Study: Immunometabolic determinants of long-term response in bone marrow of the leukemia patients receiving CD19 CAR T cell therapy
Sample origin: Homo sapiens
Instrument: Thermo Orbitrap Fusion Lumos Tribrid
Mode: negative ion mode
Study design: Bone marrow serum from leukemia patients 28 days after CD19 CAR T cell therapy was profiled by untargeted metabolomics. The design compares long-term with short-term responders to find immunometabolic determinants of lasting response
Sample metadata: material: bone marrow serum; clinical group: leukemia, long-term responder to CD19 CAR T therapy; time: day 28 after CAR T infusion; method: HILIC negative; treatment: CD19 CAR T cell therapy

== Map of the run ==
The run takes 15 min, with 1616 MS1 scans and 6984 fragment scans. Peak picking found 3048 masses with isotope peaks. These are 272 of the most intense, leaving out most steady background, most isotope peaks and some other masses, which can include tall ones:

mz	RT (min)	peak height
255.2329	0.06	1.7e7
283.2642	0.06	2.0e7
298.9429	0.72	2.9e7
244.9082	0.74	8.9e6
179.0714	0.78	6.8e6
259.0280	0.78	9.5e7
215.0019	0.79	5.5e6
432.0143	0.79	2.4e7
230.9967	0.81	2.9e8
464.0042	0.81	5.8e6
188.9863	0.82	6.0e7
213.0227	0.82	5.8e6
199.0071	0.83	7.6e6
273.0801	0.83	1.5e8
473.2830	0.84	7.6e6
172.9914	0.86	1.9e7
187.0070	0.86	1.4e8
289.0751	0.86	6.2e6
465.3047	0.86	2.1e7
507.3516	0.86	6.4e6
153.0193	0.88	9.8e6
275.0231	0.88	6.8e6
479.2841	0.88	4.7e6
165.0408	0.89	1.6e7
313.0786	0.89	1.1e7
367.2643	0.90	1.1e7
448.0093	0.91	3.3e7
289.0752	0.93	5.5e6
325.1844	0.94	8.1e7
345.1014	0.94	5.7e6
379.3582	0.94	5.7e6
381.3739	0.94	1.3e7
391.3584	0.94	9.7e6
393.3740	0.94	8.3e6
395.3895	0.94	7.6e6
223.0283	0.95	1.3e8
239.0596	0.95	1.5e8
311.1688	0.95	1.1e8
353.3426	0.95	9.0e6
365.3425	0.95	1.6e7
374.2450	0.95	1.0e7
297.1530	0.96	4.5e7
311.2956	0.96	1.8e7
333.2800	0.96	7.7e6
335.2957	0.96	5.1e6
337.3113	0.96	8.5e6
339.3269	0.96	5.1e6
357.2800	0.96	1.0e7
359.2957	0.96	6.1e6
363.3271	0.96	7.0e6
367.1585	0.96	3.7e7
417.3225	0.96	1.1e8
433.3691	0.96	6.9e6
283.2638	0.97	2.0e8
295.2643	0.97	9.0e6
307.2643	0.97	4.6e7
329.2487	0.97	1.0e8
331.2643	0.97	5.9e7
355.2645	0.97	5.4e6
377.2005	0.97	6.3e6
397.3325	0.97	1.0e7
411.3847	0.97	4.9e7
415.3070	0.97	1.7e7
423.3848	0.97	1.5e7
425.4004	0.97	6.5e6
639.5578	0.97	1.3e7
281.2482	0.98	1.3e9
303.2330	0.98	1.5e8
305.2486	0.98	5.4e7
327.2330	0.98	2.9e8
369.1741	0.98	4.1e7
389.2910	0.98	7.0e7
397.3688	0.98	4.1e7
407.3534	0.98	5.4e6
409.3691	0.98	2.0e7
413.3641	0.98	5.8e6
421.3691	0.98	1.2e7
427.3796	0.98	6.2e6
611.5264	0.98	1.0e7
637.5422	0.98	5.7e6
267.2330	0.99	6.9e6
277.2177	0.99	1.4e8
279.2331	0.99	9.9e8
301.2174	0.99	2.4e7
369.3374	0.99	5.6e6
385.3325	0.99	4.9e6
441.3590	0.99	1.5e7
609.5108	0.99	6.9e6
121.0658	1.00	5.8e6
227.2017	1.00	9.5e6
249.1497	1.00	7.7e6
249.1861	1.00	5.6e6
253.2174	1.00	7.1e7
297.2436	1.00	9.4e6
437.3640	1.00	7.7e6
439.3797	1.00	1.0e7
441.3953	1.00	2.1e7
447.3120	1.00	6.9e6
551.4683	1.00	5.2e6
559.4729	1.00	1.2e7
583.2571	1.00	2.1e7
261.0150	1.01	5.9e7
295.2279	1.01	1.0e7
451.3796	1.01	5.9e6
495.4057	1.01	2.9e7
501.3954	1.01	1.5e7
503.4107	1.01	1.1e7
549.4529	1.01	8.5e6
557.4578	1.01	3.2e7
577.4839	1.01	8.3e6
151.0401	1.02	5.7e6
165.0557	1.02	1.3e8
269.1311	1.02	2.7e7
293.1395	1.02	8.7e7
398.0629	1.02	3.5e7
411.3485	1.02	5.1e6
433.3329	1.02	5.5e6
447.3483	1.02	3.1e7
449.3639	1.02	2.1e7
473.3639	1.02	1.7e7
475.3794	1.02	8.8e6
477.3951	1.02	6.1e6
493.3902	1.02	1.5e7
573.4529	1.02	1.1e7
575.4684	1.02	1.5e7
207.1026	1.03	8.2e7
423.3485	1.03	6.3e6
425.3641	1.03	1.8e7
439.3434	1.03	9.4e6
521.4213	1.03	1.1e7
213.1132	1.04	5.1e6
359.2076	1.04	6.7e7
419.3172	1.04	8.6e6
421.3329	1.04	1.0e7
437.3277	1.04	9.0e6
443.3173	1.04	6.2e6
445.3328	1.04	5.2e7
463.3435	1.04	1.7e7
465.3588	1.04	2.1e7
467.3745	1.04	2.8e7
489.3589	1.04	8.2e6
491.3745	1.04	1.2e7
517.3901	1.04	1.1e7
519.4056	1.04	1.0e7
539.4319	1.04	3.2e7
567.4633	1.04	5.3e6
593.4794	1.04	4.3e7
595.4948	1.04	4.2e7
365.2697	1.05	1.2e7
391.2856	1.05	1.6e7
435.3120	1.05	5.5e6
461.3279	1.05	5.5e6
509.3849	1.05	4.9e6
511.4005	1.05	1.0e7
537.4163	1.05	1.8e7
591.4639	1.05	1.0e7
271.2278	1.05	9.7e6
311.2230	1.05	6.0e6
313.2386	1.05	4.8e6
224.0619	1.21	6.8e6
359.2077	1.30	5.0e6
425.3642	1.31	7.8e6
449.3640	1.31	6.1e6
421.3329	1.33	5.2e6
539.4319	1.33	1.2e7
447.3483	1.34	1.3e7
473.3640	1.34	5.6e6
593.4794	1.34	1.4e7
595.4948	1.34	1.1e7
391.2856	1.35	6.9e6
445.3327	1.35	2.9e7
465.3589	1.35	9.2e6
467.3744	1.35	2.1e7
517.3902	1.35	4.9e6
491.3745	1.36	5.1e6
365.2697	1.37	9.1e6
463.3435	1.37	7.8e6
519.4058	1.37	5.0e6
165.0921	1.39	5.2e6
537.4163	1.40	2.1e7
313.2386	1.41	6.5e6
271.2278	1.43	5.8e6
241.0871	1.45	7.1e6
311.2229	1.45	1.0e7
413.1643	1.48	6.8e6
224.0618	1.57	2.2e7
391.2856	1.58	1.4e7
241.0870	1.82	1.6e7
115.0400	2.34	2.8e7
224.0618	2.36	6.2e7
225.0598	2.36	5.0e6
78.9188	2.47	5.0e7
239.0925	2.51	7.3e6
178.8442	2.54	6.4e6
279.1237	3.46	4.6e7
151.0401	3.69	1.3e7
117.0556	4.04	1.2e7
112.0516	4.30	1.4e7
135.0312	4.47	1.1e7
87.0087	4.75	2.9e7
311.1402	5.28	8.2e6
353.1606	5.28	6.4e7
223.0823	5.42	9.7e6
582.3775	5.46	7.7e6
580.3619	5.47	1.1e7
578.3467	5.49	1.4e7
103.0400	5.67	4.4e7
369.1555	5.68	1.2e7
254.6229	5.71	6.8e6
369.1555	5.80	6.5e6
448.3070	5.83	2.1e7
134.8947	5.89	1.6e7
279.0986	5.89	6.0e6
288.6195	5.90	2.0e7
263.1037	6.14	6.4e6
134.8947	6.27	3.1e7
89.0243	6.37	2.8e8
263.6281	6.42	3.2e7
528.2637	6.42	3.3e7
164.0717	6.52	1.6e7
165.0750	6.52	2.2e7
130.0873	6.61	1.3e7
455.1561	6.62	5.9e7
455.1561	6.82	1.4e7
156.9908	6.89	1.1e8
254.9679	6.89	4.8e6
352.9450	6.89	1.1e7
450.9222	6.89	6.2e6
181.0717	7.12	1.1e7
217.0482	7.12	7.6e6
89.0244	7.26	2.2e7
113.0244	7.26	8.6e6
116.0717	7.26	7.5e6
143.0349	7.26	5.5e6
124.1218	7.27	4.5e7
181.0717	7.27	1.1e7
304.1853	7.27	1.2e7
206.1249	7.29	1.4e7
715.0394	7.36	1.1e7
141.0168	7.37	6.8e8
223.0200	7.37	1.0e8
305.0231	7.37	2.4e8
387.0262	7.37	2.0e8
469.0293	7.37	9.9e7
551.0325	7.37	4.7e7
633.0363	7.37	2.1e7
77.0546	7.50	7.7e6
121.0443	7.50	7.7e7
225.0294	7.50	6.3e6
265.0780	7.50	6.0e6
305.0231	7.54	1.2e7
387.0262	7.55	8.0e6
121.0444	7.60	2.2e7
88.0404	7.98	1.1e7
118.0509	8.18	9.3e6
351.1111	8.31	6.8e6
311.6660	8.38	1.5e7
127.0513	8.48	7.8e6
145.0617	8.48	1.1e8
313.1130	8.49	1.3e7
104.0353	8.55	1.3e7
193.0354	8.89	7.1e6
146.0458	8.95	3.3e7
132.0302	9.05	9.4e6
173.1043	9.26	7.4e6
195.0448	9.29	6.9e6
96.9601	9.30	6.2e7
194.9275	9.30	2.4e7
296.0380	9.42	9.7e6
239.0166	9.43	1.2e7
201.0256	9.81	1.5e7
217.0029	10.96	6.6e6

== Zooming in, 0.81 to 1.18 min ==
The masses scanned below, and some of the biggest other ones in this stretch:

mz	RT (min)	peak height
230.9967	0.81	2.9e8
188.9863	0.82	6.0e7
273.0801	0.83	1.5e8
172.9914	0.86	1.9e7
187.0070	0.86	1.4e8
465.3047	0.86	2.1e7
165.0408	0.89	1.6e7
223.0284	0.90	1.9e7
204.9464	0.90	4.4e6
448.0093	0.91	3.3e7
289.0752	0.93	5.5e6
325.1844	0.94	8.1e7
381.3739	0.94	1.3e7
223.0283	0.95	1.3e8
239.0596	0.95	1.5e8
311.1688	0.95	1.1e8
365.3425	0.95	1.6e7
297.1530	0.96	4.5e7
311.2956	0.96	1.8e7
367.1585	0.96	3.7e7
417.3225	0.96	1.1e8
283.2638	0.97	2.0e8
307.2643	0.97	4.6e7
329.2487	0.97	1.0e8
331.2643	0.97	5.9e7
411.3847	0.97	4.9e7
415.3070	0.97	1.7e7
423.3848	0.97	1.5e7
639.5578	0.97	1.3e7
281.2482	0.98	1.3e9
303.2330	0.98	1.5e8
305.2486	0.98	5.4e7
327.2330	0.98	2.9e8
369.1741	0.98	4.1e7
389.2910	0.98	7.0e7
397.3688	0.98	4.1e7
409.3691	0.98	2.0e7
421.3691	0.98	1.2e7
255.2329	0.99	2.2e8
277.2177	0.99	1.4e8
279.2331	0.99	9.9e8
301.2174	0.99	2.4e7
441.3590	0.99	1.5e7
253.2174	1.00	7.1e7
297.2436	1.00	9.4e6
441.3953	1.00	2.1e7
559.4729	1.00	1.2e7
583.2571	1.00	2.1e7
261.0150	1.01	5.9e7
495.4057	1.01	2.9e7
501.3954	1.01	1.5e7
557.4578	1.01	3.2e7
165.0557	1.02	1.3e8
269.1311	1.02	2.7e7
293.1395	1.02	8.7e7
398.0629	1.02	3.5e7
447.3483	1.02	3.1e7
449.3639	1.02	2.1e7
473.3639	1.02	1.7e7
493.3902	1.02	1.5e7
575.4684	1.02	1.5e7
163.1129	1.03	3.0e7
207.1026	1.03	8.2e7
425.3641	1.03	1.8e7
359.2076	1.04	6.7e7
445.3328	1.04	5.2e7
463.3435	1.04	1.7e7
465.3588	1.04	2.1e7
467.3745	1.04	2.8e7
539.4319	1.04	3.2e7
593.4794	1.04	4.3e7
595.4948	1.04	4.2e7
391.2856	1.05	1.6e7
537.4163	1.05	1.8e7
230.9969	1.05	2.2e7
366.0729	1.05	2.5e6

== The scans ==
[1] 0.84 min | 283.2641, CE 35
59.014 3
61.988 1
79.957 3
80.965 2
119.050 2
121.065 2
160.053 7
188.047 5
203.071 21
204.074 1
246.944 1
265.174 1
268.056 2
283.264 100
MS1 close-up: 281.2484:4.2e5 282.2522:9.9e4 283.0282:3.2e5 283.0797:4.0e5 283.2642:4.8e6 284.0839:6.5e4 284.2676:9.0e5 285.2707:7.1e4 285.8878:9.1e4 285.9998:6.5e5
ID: Ion formula probably C18H35O2-.

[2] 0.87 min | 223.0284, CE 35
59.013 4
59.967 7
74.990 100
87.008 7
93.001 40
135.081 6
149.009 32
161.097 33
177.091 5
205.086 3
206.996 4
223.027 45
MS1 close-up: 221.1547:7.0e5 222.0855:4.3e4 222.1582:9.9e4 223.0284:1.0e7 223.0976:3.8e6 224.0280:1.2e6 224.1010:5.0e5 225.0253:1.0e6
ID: Small ions: 87.008 C3H3O3-. Formula: undetermined. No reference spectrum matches.

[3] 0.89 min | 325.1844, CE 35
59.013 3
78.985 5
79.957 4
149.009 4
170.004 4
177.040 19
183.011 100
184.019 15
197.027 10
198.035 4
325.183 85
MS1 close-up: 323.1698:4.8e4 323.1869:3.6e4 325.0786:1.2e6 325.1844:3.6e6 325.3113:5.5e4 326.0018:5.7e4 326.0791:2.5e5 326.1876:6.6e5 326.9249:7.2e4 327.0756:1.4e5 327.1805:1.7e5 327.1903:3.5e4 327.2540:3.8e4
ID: Assigned ions: 197.027 C9H9O3S-, 183.011 C8H7O3S-, 78.985 CH3O2S-. [M-H]- of C18H30O3S; a weak lead is 4-dodecan-6-ylbenzenesulfonic acid, CCCCCCC(CCCCC)c1ccc(S(=O)(=O)O)cc1 or something close to it.

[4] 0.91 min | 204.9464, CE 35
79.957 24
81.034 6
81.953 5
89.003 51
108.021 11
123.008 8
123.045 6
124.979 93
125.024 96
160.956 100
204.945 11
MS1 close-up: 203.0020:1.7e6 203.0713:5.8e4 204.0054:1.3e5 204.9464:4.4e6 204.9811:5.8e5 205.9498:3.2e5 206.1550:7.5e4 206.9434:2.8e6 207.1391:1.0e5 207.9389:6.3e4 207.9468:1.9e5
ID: Composition C7H3Cl2O3-; not identified further.

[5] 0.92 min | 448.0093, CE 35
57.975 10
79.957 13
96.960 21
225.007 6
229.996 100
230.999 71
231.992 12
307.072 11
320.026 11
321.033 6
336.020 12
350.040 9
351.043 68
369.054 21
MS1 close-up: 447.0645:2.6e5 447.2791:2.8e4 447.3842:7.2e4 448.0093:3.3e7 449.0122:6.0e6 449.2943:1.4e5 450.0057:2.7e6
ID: [M-H]- of C15H13F2N3O7S2; a weak lead is COc1c(OS(=O)(=O)O)ccnc1CS(=O)c1nc2ccc(OC(F)F)cc2[nH]1 or something close to it. Likely class: Benzimidazoles.
Chance of each structure for C15H13F2N3O7S2 [M-H]-: 39% COc1c(OS(=O)(=O)O)ccnc1CS(=O)c1nc2ccc(OC(F)F)cc2[nH]1; 61% other

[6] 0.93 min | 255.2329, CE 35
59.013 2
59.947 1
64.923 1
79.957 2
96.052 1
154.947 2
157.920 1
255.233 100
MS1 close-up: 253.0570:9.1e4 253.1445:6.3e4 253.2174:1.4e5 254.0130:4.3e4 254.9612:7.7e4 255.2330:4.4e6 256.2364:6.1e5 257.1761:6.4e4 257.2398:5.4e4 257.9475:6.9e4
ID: Ion formula probably C16H31O2-.

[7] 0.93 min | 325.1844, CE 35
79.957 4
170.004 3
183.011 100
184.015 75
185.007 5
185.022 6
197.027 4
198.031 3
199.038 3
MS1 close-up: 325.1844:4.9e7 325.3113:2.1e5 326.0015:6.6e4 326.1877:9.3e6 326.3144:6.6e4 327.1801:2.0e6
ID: Fragment formulas: 197.027 C9H9O3S-, 183.011 C8H7O3S-. Likely formula C18H30O3S ([M-H]-, ion C18H29O3S-). Likely class: Benzene and substituted derivatives.
Chance of each structure for C18H30O3S [M-H]-: 7% 4-dodecan-3-ylbenzenesulfonic acid, CCCCCCCCCC(CC)c1ccc(S(=O)(=O)O)cc1; 7% Dodecylbenzenesulfonic acid, CCCCCCCCCCCCc1ccc(S(=O)(=O)O)cc1; 6% 4-dodecan-2-ylbenzenesulfonic acid, CCCCCCCCCCC(C)c1ccc(S(=O)(=O)O)cc1; 80% other

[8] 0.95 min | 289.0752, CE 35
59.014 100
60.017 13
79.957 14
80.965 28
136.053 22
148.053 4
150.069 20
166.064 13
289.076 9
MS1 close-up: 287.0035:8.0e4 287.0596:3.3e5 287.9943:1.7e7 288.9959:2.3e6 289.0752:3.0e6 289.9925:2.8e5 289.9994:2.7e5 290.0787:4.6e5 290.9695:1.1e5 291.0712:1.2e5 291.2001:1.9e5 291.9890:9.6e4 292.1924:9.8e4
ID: Fragments: 80.965 HO3S-, 59.014 C2H3O2-. Ion formula probably C12H17O6S-.

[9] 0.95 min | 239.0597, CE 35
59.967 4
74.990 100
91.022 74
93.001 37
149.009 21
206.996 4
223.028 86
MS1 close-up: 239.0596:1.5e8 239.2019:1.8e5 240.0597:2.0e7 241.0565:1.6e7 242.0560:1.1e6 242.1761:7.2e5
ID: Fragment formulas: 223.028 C7H11O6S-, 91.022 C3H7OS-, 74.990 C2H3OS-. Ion C8H15O6S-; neutral C8H16O6S, RDBE 1; structure open.

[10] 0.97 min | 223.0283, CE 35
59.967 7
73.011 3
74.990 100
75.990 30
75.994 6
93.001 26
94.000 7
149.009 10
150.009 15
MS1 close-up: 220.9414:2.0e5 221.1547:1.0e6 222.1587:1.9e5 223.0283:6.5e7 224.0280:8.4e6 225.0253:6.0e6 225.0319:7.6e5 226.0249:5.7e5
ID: Elutes with scan 9, which has this ion among its fragments, so it may be a piece broken off in the ion source. Going by this scan only: Tentative formulas, best first: C7H11O6S- 0.40. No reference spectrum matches.

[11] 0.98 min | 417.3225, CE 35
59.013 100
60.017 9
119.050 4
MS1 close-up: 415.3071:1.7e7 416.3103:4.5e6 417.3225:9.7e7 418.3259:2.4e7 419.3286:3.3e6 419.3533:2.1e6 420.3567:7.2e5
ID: Peaks explained: 119.050 C8H7O-, 59.013 C2H3O2-. Composition C23H45O6-; not identified further.

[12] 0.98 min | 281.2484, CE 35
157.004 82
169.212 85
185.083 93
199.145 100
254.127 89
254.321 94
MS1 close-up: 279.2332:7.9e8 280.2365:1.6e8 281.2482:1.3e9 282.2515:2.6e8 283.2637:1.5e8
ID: Composition C18H33O2-; not identified further. Possibly formed in the source. Much of the strong signal is not assigned to this ion.

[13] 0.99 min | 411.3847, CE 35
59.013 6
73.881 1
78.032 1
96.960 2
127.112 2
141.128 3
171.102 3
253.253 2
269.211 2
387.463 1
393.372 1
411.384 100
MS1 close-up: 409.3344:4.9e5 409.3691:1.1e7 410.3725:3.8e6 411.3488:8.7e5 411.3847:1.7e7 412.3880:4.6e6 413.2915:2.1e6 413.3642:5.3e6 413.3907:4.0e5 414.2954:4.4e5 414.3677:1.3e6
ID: Assigned product ions: 269.211 C16H29O3-, 171.102 C9H15O3-, 141.128 C9H17O-, 59.013 C2H3O2-. Ion formula probably C26H51O3-.

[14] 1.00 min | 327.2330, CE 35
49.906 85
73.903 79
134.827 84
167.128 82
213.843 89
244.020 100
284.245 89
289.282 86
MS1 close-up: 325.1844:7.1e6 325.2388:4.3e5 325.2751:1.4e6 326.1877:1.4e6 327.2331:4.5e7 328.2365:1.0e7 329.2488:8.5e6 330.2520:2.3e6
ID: Composition C22H31O2-; not identified further. This scan alone may not settle the call. Much of the strong signal is not assigned to this ion.

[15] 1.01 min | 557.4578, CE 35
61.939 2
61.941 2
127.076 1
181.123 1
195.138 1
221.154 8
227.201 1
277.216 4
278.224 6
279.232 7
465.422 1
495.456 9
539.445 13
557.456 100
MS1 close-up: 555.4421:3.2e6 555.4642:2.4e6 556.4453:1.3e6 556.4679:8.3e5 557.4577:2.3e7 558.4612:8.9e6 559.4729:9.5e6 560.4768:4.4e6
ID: Peaks explained: 539.445 C36H59O3-, 495.456 C35H59O-. Composition C36H61O4-; not identified further. Likely class: Fatty Acyls.

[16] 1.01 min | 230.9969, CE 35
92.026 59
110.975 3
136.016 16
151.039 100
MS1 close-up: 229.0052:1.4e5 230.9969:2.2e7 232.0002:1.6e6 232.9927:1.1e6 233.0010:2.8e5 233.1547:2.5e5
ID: Neutral losses: SO3 to 151.039. [M-H]- of C8H8O6S; a weak lead is methyl-4-hydroxybenzoate O-sulfate, COC(=O)c1ccc(OS(=O)(=O)O)cc1 or something close to it.
Chance of each structure for C8H8O6S [M-H]-: 45% methyl-4-hydroxybenzoate O-sulfate, COC(=O)c1ccc(OS(=O)(=O)O)cc1; 4% Vanillin-4-sulfate, COc1cc(C=O)ccc1OS(=O)(=O)O; 3% COC(=O)c1cccc(OS(=O)(=O)O)c1 (in silico); 48% other

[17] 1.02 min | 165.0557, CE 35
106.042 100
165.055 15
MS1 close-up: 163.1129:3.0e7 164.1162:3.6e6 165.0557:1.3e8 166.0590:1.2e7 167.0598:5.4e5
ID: Composition C9H9O3-; not identified further. Possibly formed in the source.

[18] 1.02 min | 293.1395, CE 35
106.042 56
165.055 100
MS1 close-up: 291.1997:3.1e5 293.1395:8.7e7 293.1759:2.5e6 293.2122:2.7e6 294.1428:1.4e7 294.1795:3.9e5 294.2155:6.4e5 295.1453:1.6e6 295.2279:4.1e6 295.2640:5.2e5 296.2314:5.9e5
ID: Likely formula C16H22O5 ([M-H]-, ion C16H21O5-).

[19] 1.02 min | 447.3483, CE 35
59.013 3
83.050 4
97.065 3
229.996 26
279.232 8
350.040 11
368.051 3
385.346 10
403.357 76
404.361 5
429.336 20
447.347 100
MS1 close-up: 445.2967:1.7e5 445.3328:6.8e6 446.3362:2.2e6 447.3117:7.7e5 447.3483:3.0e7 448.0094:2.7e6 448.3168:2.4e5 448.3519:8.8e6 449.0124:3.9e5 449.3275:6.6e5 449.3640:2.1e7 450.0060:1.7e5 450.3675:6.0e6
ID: Peaks explained: 429.336 C28H45O3-, 403.357 C27H47O2-, 385.346 C27H45O-, 279.232 C18H31O2-. Likely formula C28H48O4 ([M-H]-, ion C28H47O4-). Likely class: Fatty Acyls.

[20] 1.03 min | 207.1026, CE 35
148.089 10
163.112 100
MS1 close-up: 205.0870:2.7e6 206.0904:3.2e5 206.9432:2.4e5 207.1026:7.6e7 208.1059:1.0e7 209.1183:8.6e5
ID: Neutral losses: CO2 to 163.112. Likely formula C12H16O3 ([M-H]-, ion C12H15O3-).

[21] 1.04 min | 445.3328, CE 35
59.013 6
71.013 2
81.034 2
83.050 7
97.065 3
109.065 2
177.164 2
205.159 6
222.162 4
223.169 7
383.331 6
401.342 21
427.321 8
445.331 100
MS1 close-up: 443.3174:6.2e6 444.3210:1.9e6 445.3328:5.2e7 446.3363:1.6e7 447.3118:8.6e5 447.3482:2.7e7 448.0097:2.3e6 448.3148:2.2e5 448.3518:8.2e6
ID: Assigned product ions: 427.321 C28H43O3-, 401.342 C27H45O2-, 83.050 C5H7O-. Composition C28H45O4-; not identified further.

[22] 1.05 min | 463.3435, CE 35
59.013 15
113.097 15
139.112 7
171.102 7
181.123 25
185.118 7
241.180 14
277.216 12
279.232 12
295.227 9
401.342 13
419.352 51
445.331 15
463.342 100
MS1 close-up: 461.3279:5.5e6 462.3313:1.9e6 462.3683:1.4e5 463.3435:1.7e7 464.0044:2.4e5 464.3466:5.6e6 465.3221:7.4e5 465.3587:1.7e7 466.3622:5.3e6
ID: Fragment formulas: 445.331 C28H45O4-, 419.352 C27H47O3-, 241.180 C14H25O3-, 181.123 C11H17O2-, 113.097 C7H13O-, 59.013 C2H3O2-. Likely formula C28H48O5 ([M-H]-, ion C28H47O5-).

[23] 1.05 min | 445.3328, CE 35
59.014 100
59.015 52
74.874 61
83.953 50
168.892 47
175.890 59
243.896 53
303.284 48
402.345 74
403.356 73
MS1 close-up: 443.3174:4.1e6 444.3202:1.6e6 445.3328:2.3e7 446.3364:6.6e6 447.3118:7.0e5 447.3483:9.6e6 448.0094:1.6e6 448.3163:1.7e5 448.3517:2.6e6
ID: Appears at about the same time as scan 22, and together they fit one molecule, C28H48O5, as [M-H]- there and [M-H-H2O]- here. That would make the ion C28H45O4-.

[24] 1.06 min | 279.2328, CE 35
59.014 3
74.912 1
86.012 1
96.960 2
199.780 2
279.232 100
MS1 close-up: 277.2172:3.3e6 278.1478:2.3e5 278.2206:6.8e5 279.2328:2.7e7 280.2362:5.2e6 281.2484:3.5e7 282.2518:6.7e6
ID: Ion formula probably C18H31O2-. Possibly formed in the source.

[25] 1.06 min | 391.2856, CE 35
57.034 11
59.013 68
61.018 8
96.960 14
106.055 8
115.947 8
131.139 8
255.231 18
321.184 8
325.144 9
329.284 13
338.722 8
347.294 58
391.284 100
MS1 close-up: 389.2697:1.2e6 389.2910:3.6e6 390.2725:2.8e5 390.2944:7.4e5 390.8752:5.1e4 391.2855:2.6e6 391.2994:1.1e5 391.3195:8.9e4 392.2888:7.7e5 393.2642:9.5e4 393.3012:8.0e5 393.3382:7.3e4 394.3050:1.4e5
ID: Assigned product ions: 347.294 C23H39O2-, 255.231 C16H31O2-, 59.013 C2H3O2-. Composition C24H39O4-; not identified further.

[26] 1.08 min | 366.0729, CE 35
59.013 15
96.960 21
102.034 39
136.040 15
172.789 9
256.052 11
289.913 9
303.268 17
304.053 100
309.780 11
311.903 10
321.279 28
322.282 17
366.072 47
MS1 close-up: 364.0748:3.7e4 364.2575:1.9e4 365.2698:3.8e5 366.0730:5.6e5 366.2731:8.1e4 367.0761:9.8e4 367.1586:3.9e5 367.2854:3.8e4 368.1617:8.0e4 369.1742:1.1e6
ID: Tentative formulas, best first: C16H14F2N3O3S- 0.94. If right, neutral C16H15F2N3O3S, [M-H]-. If C16H14F2N3O3S-: assigned product ions: 304.053 C14H8F2N3O3-, 102.034 C7H4N-, 59.013 C2H3O2-. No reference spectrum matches.

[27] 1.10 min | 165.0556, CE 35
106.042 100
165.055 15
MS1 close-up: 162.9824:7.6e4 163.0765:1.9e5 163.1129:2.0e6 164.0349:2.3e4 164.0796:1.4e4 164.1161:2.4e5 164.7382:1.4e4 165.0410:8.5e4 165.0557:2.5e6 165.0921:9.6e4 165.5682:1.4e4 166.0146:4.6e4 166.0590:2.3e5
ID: Elutes with scan 18, which has this ion among its fragments, so it may be a piece broken off in the ion source. Without that clue: Composition C9H9O3-; not identified further.

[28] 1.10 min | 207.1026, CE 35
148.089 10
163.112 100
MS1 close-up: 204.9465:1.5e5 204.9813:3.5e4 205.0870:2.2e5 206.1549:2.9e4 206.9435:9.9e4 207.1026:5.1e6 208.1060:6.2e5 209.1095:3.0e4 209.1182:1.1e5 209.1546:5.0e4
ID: Likely formula C12H16O3 ([M-H]-, ion C12H15O3-).

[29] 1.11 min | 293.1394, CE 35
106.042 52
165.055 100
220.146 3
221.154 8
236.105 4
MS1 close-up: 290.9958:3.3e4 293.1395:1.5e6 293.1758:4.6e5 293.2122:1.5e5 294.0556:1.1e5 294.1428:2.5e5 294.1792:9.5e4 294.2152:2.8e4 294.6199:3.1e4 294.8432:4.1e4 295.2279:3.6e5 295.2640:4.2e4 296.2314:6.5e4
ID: Assigned product ions: 221.154 C14H21O2-, 165.055 C9H9O3-. Likely formula C16H22O5 ([M-H]-, ion C16H21O5-). Likely class: Benzene and substituted derivatives.

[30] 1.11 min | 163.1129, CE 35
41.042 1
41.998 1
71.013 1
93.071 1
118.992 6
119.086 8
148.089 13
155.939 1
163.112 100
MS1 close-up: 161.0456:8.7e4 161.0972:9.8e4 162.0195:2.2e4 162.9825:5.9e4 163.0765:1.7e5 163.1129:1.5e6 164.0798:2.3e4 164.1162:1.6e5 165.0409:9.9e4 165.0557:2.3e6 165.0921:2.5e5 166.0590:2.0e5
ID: Comes out with scan 20, which has this ion among its fragments, so it may be a piece formed before the scan. Without that clue: Fragments: 119.086 C9H11-, 93.071 C7H9-. Likely formula C11H16O ([M-H]-, ion C11H15O-).

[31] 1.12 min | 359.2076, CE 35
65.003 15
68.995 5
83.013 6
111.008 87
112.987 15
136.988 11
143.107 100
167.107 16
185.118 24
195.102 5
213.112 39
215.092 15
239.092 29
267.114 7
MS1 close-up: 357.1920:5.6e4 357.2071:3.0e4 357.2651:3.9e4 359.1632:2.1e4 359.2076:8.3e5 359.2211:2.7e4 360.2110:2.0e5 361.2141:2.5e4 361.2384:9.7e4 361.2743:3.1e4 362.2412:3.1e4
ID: Assigned ions: 213.112 C11H17O4-, 185.118 C10H17O3-, 143.107 C8H15O2-, 111.008 C5H3O3-. Likely formula C18H32O7 ([M-H]-, ion C18H31O7-). Likely class: Carboxylic acids and derivatives.
Chance of each structure for C18H32O7 [M-H]-: 57% CCCCCCOC(=O)CC(O)(CC(=O)OCCCCCC)C(=O)O; 6% 5-hexoxy-3-hexoxycarbonyl-3-hydroxy-5-oxopentanoic acid, CCCCCCOC(=O)CC(O)(CC(=O)O)C(=O)OCCCCCC; 37% other

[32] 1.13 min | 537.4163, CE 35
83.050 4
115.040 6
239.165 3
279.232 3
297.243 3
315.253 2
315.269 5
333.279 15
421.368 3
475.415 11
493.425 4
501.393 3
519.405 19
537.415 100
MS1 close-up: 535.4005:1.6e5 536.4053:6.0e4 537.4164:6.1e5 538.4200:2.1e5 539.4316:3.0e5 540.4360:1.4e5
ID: Neutral losses: 2 H2O to 501.393, CO2 to 493.425. Assigned product ions: 501.393 C32H53O4-, 493.425 C31H57O4-, 297.243 C18H33O3-, 239.165 C14H23O3-, 115.040 C5H7O3-, 83.050 C5H7O-. Likely formula C32H58O6 ([M-H]-, ion C32H57O6-).

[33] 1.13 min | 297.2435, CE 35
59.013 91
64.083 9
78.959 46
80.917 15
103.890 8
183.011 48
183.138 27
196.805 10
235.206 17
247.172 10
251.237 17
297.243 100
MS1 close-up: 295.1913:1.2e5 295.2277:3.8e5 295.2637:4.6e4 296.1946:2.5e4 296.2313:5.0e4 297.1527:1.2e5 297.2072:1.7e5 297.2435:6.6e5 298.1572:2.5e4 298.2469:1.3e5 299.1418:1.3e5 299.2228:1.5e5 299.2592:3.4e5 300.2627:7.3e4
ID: Neutral losses: CH2O2 to 251.237. Composition C18H33O3-; not identified further. This scan alone may not settle the call.

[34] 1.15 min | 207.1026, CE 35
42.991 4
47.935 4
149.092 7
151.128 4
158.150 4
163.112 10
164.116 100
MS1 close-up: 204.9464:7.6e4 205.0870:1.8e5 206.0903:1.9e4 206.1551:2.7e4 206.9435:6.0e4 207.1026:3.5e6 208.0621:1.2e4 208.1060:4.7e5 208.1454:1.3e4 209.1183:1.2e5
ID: Neutral losses: CO2 to 163.112. Ion formula probably C12H15O3-. Much of the strong signal is not assigned to this ion.

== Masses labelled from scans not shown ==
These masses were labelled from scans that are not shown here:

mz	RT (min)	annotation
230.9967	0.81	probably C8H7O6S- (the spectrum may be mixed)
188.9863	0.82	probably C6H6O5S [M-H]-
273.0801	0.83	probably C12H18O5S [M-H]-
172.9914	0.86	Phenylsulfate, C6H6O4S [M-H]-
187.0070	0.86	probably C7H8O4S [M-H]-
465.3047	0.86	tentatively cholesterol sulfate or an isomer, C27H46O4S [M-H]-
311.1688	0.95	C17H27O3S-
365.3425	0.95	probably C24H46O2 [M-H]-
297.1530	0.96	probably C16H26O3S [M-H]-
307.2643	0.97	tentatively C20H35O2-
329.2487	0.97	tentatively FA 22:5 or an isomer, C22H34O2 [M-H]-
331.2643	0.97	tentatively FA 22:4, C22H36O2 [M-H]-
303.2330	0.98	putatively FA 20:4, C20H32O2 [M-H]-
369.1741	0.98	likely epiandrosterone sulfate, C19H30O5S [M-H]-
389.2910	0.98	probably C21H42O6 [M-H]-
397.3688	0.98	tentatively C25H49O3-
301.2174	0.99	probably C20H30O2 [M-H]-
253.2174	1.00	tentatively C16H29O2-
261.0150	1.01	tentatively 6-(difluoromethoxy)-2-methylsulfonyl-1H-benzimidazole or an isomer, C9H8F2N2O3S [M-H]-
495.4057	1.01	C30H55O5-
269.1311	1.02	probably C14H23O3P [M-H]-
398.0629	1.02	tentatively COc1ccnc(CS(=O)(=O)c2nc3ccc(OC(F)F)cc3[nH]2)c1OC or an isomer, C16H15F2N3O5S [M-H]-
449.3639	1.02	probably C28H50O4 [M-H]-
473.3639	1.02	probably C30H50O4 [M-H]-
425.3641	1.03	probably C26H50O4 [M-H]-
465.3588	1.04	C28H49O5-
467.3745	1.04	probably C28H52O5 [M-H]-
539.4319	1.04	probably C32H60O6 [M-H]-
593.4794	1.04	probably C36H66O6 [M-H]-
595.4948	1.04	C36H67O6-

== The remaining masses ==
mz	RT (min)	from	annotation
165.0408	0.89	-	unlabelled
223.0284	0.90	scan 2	unlabelled
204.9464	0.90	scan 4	C7H3Cl2O3-
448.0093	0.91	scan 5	tentatively COc1c(OS(=O)(=O)O)ccnc1CS(=O)c1nc2ccc(OC(F)F)cc2[nH]1 or an isomer, C15H13F2N3O7S2 [M-H]-
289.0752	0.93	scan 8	tentatively C12H17O6S-
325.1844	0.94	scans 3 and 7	tentatively 4-dodecan-6-ylbenzenesulfonic acid or an isomer, C18H30O3S [M-H]-, usually a lab contaminant
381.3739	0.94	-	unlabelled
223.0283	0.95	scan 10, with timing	probably an in-source fragment of the molecule that gives 239.0596 (C8H15O6S-)
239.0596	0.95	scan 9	C8H15O6S-
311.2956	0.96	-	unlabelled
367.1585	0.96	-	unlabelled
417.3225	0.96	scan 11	C23H45O6-
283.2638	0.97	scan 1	tentatively C18H35O2-
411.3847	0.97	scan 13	tentatively C26H51O3-
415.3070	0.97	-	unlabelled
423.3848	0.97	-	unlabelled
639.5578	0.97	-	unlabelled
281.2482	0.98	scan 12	probably C18H33O2- (the spectrum may be mixed)
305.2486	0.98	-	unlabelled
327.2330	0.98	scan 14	probably C22H31O2- (the spectrum may be mixed)
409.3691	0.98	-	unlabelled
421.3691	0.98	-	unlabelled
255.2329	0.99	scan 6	tentatively C16H31O2-
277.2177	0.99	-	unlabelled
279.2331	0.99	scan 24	tentatively C18H31O2-
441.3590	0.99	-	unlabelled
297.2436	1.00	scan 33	probably C18H33O3-
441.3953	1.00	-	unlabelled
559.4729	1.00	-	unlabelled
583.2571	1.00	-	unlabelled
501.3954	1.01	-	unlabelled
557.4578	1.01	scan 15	C36H61O4-
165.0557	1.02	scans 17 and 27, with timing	C9H9O3-, probably an in-source fragment of the molecule that gives 293.1395 (C16H22O5)
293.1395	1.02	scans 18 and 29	probably C16H22O5 [M-H]-
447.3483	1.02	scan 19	probably C28H48O4 [M-H]-
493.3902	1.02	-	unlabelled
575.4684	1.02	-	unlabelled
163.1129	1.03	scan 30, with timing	C11H15O-, probably an in-source fragment of the molecule that gives 207.1026 (C12H16O3)
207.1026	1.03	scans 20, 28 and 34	probably C12H16O3 [M-H]-
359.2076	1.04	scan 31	probably C18H32O7 [M-H]-
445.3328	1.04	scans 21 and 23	C28H45O4-
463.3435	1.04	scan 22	probably C28H48O5 [M-H]-
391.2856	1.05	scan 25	C24H39O4-
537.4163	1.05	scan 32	probably C32H58O6 [M-H]-
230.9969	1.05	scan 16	tentatively methyl-4-hydroxybenzoate O-sulfate or an isomer, C8H8O6S [M-H]-
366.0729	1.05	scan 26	unlabelled

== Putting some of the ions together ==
- At 1.02 min, 2 masses probably come from one molecule, C16H22O5: 293.1395 [M-H]- and 165.0557 fragment.
- At 1.03 min, 2 masses probably come from one molecule, C12H16O3: 207.1026 [M-H]- and 163.1129 fragment.